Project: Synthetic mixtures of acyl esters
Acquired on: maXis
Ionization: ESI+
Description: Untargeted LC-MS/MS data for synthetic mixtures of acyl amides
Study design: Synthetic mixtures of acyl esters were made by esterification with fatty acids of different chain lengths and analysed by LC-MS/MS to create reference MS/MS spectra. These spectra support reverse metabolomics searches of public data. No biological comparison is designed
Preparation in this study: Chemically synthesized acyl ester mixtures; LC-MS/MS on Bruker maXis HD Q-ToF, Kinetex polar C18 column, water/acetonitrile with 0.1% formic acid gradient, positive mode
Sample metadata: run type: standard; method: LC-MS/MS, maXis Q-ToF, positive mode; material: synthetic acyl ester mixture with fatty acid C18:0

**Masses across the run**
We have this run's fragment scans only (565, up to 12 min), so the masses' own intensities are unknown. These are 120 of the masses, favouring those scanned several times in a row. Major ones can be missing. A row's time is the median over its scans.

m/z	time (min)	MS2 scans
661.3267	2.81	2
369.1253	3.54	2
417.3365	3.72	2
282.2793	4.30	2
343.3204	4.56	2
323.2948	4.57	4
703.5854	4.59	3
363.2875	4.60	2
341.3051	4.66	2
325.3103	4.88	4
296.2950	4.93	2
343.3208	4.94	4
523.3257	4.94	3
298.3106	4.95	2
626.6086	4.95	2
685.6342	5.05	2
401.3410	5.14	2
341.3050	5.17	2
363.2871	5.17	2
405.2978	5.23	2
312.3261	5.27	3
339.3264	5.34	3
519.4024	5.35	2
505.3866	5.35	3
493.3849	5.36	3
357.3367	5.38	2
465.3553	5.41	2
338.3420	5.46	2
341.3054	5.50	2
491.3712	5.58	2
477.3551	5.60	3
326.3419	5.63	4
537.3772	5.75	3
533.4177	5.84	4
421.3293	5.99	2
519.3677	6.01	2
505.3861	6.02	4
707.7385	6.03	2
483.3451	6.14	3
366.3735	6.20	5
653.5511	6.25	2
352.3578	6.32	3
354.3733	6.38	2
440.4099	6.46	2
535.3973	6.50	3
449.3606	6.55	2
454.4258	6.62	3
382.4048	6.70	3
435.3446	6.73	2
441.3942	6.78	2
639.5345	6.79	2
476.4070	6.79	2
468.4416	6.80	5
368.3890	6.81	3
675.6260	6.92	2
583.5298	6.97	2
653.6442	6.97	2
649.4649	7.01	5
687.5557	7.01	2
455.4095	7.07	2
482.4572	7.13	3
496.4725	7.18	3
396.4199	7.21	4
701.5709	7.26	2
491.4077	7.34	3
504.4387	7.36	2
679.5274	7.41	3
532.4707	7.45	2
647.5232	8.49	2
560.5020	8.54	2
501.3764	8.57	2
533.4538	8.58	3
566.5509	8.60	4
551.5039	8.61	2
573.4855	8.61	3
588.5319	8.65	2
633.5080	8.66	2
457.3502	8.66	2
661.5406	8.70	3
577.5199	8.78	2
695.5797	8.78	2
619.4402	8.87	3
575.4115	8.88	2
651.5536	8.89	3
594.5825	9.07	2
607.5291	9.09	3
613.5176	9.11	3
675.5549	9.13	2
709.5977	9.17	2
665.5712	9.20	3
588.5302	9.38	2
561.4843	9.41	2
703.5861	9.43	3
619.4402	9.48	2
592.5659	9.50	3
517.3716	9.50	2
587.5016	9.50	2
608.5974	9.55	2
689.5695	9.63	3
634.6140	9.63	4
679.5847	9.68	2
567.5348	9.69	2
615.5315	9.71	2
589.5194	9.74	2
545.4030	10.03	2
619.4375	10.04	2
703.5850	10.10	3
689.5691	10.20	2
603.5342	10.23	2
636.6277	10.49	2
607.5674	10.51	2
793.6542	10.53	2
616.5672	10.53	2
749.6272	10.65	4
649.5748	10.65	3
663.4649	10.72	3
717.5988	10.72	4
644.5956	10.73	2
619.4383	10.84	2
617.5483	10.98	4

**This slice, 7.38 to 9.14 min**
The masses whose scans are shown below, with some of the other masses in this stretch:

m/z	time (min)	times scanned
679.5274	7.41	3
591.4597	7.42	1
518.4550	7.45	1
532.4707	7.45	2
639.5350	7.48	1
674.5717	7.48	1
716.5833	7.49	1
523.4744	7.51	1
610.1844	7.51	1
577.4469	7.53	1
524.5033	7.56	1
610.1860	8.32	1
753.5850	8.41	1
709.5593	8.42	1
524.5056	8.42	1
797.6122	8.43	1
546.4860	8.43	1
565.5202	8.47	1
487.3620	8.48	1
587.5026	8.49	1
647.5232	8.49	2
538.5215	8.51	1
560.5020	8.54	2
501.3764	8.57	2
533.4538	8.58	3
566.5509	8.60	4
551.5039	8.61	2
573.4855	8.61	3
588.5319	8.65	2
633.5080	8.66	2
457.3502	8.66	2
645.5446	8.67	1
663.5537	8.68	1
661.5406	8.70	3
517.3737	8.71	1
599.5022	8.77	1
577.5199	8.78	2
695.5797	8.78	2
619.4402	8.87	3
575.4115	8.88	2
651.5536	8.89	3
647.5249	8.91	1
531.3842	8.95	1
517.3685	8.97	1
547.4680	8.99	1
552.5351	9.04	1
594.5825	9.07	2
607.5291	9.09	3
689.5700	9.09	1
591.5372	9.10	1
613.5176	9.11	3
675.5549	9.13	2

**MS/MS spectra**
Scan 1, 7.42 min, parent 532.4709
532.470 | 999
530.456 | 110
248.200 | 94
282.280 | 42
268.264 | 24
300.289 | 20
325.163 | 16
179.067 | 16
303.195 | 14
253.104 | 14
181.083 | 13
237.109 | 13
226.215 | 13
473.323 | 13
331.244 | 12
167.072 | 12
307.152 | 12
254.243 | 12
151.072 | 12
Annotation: Best ion formula, uncertain: C32H63NNaO3+. Another ion of the same compound would help confirm this.

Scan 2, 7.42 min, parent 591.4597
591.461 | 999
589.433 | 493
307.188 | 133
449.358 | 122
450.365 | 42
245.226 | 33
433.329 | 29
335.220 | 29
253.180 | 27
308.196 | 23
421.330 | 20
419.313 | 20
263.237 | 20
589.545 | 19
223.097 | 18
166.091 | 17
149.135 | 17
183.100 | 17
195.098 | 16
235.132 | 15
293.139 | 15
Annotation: Best ion formula, uncertain: C34H64NaO6+. Another ion of the same compound would help confirm this.

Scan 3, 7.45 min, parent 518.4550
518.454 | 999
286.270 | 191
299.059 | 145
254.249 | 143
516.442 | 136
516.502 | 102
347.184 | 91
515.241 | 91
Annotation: Best ion formula, uncertain: C31H61NNaO3+. Another ion of the same compound would help confirm this.

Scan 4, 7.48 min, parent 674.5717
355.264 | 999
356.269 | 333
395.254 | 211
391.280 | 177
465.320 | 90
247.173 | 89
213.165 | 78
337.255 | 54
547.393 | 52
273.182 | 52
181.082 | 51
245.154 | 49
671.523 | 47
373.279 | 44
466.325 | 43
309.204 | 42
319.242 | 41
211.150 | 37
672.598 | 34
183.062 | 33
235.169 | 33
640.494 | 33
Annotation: Best ion formula, uncertain: C42H76NO5+.
Peak assignments:
  m/z 245.154 C16H21O2+
  m/z 319.242 C24H31+
  m/z 355.264 C24H35O2+

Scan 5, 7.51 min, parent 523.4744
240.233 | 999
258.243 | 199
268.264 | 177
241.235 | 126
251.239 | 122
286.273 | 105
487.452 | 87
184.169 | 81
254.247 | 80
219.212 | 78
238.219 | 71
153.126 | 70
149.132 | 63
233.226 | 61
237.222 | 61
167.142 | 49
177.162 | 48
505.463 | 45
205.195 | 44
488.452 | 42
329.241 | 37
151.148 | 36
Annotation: Best ion formula, uncertain: C33H63O4+. Much of the strong signal is not assigned to this ion.

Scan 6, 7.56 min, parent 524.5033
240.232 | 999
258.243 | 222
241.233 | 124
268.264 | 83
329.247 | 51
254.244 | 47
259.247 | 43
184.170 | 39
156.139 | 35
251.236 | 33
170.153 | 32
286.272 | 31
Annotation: Ion C33H66NO3+, likely [M+H]+ of C33H65NO3; structure open.
Ranked candidates for C33H65NO3 [M+H]+:
  11% CCCCCCCCCCCCCCCCCC(=O)NCCCCCCCCCCCCCCC(=O)O (in silico)
  3% CCCCCCCCCCCCCCCCCC(=O)OCCCCCCCCCC(=O)NCCCCC (in silico)
  86% not listed
Peak assignments:
  m/z 240.232 C15H30NO+
  m/z 258.243 C15H32NO2+
  m/z 268.264 C17H34NO+

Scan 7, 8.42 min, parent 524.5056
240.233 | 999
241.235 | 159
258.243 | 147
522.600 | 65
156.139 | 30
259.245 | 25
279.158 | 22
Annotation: Ion C33H66NO3+, likely [M+H]+ of C33H65NO3; structure open.
Ranked candidates for C33H65NO3 [M+H]+:
  11% CCCCCCCCCCCCCCCCCC(=O)NCCCCCCCCCCCCCCC(=O)O (in silico)
  3% CCCCCCCCCCCCCCCCCC(=O)OCCCCCCCCCC(=O)NCCCCC (in silico)
  86% not listed
Peak assignments:
  m/z 240.233 C15H30NO+
  m/z 258.243 C15H32NO2+

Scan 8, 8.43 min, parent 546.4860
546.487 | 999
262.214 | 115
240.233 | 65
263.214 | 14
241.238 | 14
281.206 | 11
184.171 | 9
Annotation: Elutes with scan 7, and the two masses fit one molecule, C33H65NO3, as [M+H]+ there and [M+Na]+ here. The ion is then C33H65NNaO3+.
Peak assignments:
  m/z 240.233 C15H30NO+
  m/z 262.214 C15H29NNaO+
  m/z 546.487 C33H65NNaO3+ (precursor)

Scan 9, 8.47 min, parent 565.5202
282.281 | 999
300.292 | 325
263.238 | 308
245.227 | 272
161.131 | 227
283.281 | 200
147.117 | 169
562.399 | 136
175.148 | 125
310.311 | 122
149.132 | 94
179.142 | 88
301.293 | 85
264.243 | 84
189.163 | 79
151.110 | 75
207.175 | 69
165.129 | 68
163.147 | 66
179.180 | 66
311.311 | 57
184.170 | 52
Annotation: Best ion formula, uncertain: C36H69O4+. A better scan would help confirm this. Much of the strong signal is not assigned to this ion.

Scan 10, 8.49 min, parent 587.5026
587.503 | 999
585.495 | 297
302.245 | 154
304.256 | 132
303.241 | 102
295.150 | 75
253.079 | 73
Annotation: Best ion formula, uncertain: C38H67O4+. A better scan would help confirm this.

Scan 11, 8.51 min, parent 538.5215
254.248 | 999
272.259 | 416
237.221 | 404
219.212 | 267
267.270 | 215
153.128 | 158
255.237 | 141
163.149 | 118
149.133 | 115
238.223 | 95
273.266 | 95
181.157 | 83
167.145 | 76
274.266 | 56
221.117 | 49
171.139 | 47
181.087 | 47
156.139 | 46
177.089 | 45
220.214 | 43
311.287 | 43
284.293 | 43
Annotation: Formula candidates: C34H68NO3+, score 0.28.

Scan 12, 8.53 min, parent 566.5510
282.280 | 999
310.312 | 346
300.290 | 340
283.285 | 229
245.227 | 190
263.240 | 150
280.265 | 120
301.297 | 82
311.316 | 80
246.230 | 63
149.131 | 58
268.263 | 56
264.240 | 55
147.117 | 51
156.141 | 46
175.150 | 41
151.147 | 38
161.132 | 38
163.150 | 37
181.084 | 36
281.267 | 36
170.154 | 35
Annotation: The ion is C36H72NO3+.
Peak assignments:
  m/z 147.117 C11H15+
  m/z 245.227 C18H29+
  m/z 268.263 C17H34NO+
  m/z 282.280 C18H36NO+
  m/z 300.290 C18H38NO2+

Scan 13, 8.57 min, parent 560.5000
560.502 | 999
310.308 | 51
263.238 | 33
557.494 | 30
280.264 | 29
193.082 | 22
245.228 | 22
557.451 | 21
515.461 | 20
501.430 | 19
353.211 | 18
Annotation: Best ion formula, uncertain: C34H67NNaO3+. Another ion of the same compound would help confirm this.

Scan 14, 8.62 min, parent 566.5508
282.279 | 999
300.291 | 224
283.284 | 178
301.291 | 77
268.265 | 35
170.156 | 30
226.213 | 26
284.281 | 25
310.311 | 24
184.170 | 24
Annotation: The ion is C36H72NO3+.
Peak assignments:
  m/z 282.279 C18H36NO+
  m/z 300.291 C18H38NO2+

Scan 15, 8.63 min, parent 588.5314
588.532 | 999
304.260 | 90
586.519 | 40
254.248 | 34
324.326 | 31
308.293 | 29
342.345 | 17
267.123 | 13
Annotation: The ion is C36H71NNaO3+. Another ion of the same compound would help confirm this.
Peak assignments:
  m/z 254.248 C16H32NO+
  m/z 304.260 C18H35NNaO+
  m/z 308.293 C18H39NNaO+
  m/z 324.326 C21H42NO+
  m/z 588.532 C36H71NNaO3+ (precursor)

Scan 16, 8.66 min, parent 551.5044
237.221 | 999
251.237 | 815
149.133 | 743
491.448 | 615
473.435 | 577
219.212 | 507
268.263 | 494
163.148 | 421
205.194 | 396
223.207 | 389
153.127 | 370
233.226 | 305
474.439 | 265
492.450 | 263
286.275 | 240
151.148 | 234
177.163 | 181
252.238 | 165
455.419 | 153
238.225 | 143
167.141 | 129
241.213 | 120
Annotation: The ion is C35H67O4+.
Peak assignments:
  m/z 149.133 C11H17+
  m/z 151.148 C11H19+
  m/z 153.127 C10H17O+
  m/z 163.148 C12H19+
  m/z 205.194 C15H25+
  m/z 219.212 C16H27+
  m/z 233.226 C17H29+
  m/z 237.221 C16H29O+
  m/z 251.237 C17H31O+
  m/z 473.435 C32H57O2+

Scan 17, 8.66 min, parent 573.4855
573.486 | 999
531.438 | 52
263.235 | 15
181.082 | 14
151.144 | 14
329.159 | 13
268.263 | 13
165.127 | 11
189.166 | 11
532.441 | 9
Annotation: Tentatively 12-[(Z)-heptadec-9-enoyl]oxyoctadecanoic acid, CCCCCCCC=CCCCCCCCC(=O)OC(CCCCCC)CCCCCCCCCCC(=O)O or a related isomer (C35H66O4, [M+Na]+). Another ion of the same compound would help confirm this.
Peak assignments:
  m/z 165.127 C11H17O+
  m/z 181.082 C8H14NaO3+
  m/z 263.235 C16H32NaO+
  m/z 531.438 C32H60NaO4+
  m/z 573.486 C35H66NaO4+ (precursor)

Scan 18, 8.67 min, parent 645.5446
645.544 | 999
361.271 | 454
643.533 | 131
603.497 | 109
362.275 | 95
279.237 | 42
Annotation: Best ion formula, uncertain: C41H73O5+.

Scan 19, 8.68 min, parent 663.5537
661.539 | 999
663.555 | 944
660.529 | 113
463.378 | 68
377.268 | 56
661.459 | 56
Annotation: Reads as inorganic or metal-containing ion.

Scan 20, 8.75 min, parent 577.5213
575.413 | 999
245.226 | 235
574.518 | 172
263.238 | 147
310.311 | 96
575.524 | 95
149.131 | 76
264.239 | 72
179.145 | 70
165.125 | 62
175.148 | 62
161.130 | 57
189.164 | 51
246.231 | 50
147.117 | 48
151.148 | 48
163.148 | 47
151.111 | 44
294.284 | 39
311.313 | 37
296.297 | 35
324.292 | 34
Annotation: Best ion formula, uncertain: C37H69O4+. The call may need more than this one scan. Much of the strong signal is not assigned to this ion.

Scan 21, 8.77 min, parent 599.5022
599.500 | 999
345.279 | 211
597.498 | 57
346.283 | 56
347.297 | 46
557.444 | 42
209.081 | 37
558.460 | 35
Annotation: Tentatively 7-[(13Z,16Z)-tetracosa-13,16-dienoyl]oxytridecanoic acid, CCCCCCCC=CCC=CCCCCCCCCCCCC(=O)OC(CCCCCC)CCCCCC(=O)O or a related isomer (C37H68O4, [M+Na]+). Class: Fatty Acyls. Another ion of the same compound would help confirm this.
Peak assignments:
  m/z 345.279 C23H37O2+

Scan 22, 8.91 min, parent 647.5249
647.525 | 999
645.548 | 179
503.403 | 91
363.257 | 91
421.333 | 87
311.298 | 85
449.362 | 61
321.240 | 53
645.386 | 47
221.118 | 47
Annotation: Best ion formula, uncertain: C38H72NaO6+. A better scan would help confirm this.

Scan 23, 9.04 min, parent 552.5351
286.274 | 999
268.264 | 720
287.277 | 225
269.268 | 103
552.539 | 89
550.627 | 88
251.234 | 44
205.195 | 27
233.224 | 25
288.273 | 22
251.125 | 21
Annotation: The ion is C35H70NO3+.
Peak assignments:
  m/z 268.264 C17H34NO+
  m/z 286.274 C17H36NO2+
  m/z 552.539 C35H70NO3+ (precursor)

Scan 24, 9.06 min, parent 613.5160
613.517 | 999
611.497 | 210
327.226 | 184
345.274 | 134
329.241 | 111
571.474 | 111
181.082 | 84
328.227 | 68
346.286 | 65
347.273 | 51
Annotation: The ion is C38H70NaO4+. A better scan would help confirm this.

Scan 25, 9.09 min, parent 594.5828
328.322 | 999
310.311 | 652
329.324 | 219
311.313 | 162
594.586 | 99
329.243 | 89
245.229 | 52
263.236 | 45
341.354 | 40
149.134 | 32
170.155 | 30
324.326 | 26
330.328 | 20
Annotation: Ion C38H76NO3+, likely [M+H]+ of C38H75NO3; structure open. Class: Fatty Acyls.
Ranked candidates for C38H75NO3 [M+H]+:
  18% 2-(octadecanoylamino)ethyl octadecanoate, CCCCCCCCCCCCCCCCCC(=O)NCCOC(=O)CCCCCCCCCCCCCCCCC
  3% N-(2-hydroxyethyl)-N-octadecanoyloctadecanamide, CCCCCCCCCCCCCCCCCC(=O)N(CCO)C(=O)CCCCCCCCCCCCCCCCC
  79% not listed
Peak assignments:
  m/z 263.236 C18H31O+
  m/z 310.311 C20H40NO+
  m/z 328.322 C20H42NO2+
  m/z 594.586 C38H76NO3+ (precursor)

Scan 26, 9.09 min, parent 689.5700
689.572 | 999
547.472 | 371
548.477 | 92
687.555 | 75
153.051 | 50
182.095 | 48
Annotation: Best ion formula, uncertain: C41H78NaO6+.
Peak assignments:
  m/z 153.051 C6H10NaO3+
  m/z 547.472 C35H63O4+
  m/z 689.572 C41H78NaO6+ (precursor)

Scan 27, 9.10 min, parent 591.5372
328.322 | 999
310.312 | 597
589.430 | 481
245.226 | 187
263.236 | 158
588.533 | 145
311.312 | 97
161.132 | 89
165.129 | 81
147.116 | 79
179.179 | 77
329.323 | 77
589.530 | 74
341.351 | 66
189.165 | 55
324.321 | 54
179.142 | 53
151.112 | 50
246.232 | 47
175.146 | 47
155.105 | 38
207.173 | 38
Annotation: Best ion formula, uncertain: C38H71O4+. Much of the strong signal is not assigned to this ion.

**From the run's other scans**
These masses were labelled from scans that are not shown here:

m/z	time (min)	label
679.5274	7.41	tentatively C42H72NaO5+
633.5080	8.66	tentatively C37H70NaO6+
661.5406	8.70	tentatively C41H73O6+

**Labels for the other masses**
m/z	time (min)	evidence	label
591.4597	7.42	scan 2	tentatively C34H64NaO6+
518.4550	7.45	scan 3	tentatively C31H61NNaO3+
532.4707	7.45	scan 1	tentatively C32H63NNaO3+
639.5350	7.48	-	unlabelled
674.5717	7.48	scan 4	tentatively C42H76NO5+
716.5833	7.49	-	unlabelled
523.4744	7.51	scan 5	tentatively C33H63O4+ (the spectrum may be mixed)
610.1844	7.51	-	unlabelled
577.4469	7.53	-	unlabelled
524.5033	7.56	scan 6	probably C33H65NO3 [M+H]+
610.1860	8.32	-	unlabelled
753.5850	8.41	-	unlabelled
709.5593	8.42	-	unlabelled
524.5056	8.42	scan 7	probably C33H65NO3 [M+H]+
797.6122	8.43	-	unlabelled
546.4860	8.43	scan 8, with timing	probably [M+Na]+ of the molecule that gives 524.5056 (C33H65NO3)
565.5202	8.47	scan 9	tentatively C36H69O4+ (the spectrum may be mixed)
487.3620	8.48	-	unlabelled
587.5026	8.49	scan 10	tentatively C38H67O4+
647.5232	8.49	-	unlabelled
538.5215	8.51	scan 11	unlabelled
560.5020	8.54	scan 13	tentatively C34H67NNaO3+
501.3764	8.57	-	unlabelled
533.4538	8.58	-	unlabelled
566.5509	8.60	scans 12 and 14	C36H72NO3+
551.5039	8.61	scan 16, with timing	probably [M+H]+ of the molecule that gives 573.4855 (C35H66O4)
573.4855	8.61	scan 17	tentatively 12-[(Z)-heptadec-9-enoyl]oxyoctadecanoic acid or an isomer, C35H66O4 [M+Na]+
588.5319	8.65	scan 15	probably C36H71NNaO3+
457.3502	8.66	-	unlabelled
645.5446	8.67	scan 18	tentatively C41H73O5+
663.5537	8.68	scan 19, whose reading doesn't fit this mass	unlabelled
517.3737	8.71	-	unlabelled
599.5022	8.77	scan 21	tentatively 7-[(13Z,16Z)-tetracosa-13,16-dienoyl]oxytridecanoic acid or an isomer, C37H68O4 [M+Na]+
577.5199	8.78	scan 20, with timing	probably [M+H]+ of the molecule that gives 599.5022 (C37H68O4)
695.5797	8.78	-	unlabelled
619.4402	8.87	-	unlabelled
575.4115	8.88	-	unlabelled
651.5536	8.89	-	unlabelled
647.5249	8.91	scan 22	tentatively C38H72NaO6+
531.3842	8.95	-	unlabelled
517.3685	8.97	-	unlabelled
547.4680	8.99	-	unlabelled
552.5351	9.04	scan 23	C35H70NO3+
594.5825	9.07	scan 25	probably C38H75NO3 [M+H]+
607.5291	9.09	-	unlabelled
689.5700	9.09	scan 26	tentatively C41H78NaO6+
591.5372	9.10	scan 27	tentatively C38H71O4+ (the spectrum may be mixed)
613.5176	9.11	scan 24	probably C38H70NaO4+
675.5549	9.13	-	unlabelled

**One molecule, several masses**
- At 8.42 min, 2 masses probably come from one molecule, C33H65NO3: 524.5056 [M+H]+ and 546.4860 [M+Na]+.
- At 8.61 min, 2 masses probably come from one molecule, tentatively 12-[(Z)-heptadec-9-enoyl]oxyoctadecanoic acid or an isomer (C35H66O4): 573.4855 [M+Na]+ and 551.5039 [M+H]+.
- At 8.77 min, 2 masses probably come from one molecule, tentatively 7-[(13Z,16Z)-tetracosa-13,16-dienoyl]oxytridecanoic acid or an isomer (C37H68O4): 599.5022 [M+Na]+ and 577.5199 [M+H]+.